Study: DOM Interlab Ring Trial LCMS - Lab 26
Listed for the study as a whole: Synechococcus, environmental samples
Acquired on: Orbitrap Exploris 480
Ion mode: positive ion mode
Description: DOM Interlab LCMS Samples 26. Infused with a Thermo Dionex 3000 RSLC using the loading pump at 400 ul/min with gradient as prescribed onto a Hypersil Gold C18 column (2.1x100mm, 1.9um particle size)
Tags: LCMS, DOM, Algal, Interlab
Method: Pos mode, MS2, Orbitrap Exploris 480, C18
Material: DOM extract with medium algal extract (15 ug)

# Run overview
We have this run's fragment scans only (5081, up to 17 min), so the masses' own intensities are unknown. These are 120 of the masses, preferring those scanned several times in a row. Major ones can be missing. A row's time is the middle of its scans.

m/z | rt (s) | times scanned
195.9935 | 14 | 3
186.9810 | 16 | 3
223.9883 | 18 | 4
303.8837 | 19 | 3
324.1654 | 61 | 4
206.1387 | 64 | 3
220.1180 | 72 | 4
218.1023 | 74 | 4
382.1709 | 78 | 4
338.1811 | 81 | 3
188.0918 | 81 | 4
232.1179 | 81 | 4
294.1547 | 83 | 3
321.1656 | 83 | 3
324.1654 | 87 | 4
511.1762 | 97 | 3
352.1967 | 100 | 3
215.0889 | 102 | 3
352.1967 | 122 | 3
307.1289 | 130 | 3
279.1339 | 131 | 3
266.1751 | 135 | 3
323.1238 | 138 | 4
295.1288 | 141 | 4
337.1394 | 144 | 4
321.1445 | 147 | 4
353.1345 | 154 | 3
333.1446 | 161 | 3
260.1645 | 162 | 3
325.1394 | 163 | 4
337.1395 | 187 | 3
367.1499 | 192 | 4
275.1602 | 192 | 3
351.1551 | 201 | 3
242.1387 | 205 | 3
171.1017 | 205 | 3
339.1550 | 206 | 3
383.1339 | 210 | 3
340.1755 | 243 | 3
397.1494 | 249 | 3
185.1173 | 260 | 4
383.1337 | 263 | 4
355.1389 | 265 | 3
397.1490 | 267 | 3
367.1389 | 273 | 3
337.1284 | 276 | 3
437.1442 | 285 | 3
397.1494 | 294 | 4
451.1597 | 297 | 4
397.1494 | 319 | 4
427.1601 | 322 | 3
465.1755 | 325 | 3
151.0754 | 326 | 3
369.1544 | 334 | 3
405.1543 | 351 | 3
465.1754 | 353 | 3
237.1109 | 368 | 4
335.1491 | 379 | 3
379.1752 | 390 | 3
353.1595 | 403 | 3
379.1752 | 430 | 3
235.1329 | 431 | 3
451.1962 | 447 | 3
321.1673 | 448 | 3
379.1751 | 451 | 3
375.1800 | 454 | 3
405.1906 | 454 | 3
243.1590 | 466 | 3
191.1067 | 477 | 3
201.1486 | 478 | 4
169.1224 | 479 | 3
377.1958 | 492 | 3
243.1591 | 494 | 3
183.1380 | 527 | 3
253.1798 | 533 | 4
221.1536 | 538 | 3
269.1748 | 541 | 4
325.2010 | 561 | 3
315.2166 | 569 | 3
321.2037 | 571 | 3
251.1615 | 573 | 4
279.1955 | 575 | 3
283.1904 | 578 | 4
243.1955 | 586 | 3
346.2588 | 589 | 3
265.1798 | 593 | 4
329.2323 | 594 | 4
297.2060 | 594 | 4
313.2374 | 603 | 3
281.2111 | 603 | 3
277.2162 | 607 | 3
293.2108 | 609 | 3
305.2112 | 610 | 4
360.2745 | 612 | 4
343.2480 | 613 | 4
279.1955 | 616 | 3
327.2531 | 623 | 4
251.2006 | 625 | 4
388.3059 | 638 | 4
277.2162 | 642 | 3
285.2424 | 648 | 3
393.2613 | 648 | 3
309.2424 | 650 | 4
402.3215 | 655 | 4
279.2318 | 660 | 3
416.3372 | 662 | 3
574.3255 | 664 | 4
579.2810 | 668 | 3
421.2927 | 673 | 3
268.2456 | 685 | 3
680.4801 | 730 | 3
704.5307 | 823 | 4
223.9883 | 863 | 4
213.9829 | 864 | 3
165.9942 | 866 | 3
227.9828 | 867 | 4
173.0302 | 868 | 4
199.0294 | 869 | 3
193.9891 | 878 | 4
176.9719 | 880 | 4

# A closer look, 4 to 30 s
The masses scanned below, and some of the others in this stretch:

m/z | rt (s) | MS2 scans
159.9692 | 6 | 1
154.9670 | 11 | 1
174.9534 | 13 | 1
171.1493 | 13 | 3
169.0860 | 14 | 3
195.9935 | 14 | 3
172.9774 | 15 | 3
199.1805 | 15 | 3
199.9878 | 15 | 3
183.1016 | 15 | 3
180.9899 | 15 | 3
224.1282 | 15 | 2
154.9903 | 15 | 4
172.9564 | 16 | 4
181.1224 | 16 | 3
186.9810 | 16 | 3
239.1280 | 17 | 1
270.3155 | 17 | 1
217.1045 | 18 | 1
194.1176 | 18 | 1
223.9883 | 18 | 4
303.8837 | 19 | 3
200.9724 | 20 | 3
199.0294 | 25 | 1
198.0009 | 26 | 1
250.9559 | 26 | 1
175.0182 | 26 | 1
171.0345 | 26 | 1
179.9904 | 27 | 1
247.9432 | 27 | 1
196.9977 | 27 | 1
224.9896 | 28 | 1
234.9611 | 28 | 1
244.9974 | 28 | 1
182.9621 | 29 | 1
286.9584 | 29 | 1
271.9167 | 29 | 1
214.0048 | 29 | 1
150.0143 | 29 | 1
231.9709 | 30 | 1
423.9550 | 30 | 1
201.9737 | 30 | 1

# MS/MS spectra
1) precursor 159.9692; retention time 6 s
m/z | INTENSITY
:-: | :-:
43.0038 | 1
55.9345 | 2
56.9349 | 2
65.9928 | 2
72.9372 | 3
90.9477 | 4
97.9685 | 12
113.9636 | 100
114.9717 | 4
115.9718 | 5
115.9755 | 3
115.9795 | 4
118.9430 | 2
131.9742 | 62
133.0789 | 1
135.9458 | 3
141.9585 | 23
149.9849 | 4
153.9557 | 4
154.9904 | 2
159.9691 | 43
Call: Reads as inorganic or metal-containing ion.

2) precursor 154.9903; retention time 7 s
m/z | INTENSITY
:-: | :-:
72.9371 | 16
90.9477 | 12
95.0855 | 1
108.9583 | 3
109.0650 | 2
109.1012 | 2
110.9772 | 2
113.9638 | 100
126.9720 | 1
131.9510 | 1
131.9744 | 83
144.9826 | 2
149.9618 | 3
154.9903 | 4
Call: Reads as inorganic or metal-containing ion.

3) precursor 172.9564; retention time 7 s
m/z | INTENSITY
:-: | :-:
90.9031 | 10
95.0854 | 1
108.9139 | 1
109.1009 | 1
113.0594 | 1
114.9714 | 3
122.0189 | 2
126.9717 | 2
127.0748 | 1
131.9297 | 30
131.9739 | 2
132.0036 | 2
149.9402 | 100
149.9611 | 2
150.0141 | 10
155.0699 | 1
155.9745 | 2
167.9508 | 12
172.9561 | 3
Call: Reads as inorganic or metal-containing ion.

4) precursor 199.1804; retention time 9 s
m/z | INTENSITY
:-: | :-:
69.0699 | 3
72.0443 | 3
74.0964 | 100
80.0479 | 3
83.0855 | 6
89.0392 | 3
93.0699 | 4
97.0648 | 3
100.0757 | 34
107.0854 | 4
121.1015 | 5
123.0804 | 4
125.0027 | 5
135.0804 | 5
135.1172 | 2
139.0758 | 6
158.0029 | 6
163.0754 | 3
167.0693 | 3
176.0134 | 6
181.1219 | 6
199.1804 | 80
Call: Likely formula C11H22N2O ([M+H]+, ion C11H23N2O+). Class: Organic carbonic acids and derivatives.
Annotated peaks: 74.0964: C4H12N+; 83.0855: C6H11+; 100.0757: C5H10NO+ loss of C6H13N; 121.1015: C9H13+; 199.1804: precursor
Chance of each structure for C11H22N2O [M+H]+: 3-cyclohexyl-1,1-diethylurea, CCN(CC)C(=O)NC1CCCCC1: 0.25; 3-(cyclopentylmethyl)-1,1-diethylurea, CCN(CC)C(=O)NCC1CCCC1: 0.06; something else: 0.69

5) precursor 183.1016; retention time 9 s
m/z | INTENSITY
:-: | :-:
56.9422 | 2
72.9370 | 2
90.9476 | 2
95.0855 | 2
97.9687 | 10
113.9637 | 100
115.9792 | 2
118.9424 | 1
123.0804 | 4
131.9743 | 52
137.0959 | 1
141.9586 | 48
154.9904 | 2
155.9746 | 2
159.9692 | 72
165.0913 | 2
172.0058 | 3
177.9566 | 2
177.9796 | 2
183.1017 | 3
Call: Reads as inorganic or metal-containing ion.

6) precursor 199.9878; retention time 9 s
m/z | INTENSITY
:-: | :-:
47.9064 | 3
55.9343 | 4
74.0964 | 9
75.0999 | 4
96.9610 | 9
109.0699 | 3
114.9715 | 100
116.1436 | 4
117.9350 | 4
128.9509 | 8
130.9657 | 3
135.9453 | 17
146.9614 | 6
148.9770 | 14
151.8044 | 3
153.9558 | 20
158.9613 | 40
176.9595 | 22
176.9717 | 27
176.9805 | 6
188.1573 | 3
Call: Reads as inorganic or metal-containing ion.

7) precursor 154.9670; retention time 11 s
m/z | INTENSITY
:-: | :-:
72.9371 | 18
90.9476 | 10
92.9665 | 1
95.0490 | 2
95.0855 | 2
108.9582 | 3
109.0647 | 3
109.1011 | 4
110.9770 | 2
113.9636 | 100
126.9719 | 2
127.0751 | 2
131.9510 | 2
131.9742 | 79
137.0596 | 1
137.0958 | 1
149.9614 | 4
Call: Reads as inorganic or metal-containing ion.

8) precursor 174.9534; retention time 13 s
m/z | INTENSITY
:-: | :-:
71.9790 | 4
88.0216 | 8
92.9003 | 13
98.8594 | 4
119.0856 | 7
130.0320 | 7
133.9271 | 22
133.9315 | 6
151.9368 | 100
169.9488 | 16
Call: Reads as inorganic or metal-containing ion.

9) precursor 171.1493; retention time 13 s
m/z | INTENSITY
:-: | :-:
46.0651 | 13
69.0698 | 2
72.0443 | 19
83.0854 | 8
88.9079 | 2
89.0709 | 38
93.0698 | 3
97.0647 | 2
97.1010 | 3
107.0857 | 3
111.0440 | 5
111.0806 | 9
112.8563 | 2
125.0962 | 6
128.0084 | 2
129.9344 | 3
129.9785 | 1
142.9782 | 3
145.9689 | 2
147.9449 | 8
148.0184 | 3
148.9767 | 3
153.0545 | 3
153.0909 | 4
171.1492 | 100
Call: Likely formula C9H18N2O ([M+H]+, ion C9H19N2O+).
Annotated peaks: 46.0651: C2H8N+; 69.0698: C5H9+; 72.0443: C3H6NO+ loss of C6H13N; 83.0854: C6H11+ loss of C3H8N2O; 89.0709: C3H9N2O+ loss of C6H10; 93.0698: C7H9+; 97.0647: C6H9O+ loss of C3H10N2; 97.1010: C7H13+ loss of C2H6N2O; 107.0857: C8H11+; 111.0806: C7H11O+ loss of C2H8N2; 125.0962: C8H13O+ loss of CH6N2; 171.1492: precursor
Chance of each structure for C9H18N2O [M+H]+: 3-Cyclohexyl-1,1-dimethylurea, CN(C)C(=O)NC1CCCCC1: 0.44; something else: 0.56

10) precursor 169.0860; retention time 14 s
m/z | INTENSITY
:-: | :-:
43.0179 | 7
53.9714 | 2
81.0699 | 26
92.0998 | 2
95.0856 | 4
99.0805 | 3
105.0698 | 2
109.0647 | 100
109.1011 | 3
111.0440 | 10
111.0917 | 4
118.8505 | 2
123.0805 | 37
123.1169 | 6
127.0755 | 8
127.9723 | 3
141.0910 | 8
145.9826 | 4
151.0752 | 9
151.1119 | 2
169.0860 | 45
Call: Likely formula C9H12O3 ([M+H]+, ion C9H13O3+).
Annotated peaks: 43.0179: C2H3O+; 81.0699: C6H9+ loss of C3H4O3; 109.0647: C7H9O+ loss of C2H4O2; 111.0440: C6H7O2+ loss of C3H6O; 123.0805: C8H11O+ loss of CH2O2; 127.0755: C7H11O2+ loss of C2H2O; 141.0910: C8H13O2+ loss of CO; 151.0752: C9H11O2+ loss of H2O; 169.0860: precursor
Chance of each structure for C9H12O3 [M+H]+: 3-methyl-2-(3-oxobutyl)-2H-furan-5-one, CC(=O)CCC1OC(=O)C=C1C: 0.14; 3,5-dimethyl-5-(2-oxopropyl)furan-2-one, CC(=O)CC1(C)C=C(C)C(=O)O1: 0.14; CC(=O)CCC1=C(C)COC1=O (in silico): 0.05; something else: 0.67

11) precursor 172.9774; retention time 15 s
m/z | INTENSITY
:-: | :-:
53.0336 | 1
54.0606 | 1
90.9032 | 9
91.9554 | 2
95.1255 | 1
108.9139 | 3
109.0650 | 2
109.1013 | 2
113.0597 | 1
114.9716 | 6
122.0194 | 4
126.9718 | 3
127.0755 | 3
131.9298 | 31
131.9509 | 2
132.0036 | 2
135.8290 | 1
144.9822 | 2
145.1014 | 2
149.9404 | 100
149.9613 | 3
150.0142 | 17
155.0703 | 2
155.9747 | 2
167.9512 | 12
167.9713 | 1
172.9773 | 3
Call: Reads as inorganic or metal-containing ion.

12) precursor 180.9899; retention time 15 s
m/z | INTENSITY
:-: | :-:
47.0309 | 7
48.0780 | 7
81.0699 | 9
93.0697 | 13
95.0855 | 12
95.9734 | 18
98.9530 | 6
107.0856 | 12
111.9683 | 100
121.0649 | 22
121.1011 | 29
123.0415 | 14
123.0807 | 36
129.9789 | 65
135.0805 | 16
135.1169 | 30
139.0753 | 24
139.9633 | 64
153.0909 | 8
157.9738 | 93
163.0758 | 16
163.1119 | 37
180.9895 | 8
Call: No confident match or formula.

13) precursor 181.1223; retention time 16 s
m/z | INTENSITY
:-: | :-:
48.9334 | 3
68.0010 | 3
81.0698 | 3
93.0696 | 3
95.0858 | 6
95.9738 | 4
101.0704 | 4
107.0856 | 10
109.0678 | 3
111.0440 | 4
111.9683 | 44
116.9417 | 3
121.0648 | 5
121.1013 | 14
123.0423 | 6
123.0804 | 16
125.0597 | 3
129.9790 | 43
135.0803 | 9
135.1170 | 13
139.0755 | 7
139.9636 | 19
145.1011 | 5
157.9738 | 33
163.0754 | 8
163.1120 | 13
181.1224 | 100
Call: Likely formula C11H16O2 ([M+H]+, ion C11H17O2+).

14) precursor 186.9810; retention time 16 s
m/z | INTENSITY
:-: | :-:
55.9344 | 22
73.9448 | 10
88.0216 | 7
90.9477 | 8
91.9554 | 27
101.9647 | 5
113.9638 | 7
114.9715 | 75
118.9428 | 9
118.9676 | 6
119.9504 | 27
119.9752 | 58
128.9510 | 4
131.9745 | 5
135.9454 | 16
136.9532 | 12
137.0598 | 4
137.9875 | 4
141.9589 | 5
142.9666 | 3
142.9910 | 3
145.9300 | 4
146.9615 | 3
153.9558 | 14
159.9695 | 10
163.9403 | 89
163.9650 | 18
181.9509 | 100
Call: Reads as inorganic or metal-containing ion.

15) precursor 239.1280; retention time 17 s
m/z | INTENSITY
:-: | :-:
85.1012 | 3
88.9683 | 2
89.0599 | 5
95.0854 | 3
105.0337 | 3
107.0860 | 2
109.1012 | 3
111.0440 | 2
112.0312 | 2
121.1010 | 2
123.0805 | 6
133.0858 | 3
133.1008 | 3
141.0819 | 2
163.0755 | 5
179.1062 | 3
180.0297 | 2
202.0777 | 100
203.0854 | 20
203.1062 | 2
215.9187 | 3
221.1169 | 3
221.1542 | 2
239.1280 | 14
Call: Tentative composition C13H19O4+. This spectrum alone may not be enough to confirm it. Some main peaks are unassigned, so the spectrum may be mixed.

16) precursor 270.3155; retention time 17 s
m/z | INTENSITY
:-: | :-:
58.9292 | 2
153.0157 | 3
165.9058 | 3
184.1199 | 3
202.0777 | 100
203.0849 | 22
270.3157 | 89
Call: Tentative composition C18H40N+. Some main peaks are unassigned, so the spectrum may be mixed.

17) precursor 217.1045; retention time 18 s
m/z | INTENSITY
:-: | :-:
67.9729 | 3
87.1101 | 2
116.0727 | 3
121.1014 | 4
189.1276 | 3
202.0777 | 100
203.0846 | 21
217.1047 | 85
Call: Reads as inorganic or metal-containing ion. This scan alone may not settle the call.

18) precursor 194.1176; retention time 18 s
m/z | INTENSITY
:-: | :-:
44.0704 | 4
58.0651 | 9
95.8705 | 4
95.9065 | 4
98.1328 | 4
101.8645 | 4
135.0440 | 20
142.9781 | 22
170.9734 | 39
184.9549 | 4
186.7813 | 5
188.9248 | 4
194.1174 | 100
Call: Tentative composition C11H16NO2+.

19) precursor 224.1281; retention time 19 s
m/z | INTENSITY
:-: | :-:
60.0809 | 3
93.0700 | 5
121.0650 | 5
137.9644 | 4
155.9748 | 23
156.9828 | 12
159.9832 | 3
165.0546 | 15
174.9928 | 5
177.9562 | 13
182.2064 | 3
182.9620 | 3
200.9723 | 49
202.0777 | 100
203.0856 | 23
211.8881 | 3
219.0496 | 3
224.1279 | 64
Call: Tentative composition C12H18NO3+. This spectrum alone may not be enough to confirm it. Some main peaks are unassigned, so the spectrum may be mixed.

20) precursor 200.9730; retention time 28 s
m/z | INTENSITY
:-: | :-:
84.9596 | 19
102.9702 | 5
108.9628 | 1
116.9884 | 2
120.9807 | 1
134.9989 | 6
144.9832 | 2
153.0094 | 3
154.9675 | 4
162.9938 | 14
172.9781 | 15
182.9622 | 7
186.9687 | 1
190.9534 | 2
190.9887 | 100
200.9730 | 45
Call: Reads as calcium adduct ion (CaC8H3NO3+).

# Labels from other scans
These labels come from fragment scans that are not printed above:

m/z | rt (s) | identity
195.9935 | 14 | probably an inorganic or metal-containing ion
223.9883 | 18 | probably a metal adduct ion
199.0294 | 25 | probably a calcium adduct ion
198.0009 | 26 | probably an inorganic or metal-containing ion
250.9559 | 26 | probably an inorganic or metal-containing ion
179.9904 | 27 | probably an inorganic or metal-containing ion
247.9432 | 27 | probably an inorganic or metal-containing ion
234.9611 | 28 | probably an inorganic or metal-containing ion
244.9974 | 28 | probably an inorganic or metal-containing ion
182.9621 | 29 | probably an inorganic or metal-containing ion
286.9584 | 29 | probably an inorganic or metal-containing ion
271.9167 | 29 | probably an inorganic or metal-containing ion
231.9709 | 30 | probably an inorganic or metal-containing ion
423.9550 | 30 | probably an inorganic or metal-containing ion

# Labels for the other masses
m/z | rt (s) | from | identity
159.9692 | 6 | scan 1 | probably an inorganic or metal-containing ion
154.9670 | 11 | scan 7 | probably an inorganic or metal-containing ion
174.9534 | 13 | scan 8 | probably an inorganic or metal-containing ion
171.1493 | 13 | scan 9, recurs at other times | probably C9H18N2O [M+H]+ (perhaps background, or a peak's tail)
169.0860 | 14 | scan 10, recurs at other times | probably C9H12O3 [M+H]+ (perhaps background, or a peak's tail)
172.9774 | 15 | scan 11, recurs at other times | probably an inorganic or metal-containing ion (perhaps background, or a peak's tail)
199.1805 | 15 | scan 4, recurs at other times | probably C11H22N2O [M+H]+ (perhaps background, or a peak's tail)
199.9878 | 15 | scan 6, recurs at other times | probably an inorganic or metal-containing ion (perhaps background, or a peak's tail)
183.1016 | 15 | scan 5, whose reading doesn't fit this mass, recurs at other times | not assigned (perhaps background, or a peak's tail)
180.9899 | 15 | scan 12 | not assigned
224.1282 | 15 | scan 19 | tentatively C12H18NO3+ (the spectrum may be mixed)
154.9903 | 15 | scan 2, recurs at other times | probably an inorganic or metal-containing ion (perhaps background, or a peak's tail)
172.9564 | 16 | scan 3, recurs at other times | probably an inorganic or metal-containing ion (perhaps background, or a peak's tail)
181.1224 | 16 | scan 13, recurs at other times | probably C11H16O2 [M+H]+ (perhaps background, or a peak's tail)
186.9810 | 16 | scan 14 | probably an inorganic or metal-containing ion
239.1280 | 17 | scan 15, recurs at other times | tentatively C13H19O4+ (the spectrum may be mixed) (perhaps background, or a peak's tail)
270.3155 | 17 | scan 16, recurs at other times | tentatively C18H40N+ (the spectrum may be mixed) (perhaps background, or a peak's tail)
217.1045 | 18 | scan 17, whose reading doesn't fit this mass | not assigned
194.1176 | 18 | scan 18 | tentatively C11H16NO2+
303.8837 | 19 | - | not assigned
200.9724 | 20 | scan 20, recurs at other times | probably a calcium adduct ion (perhaps background, or a peak's tail)
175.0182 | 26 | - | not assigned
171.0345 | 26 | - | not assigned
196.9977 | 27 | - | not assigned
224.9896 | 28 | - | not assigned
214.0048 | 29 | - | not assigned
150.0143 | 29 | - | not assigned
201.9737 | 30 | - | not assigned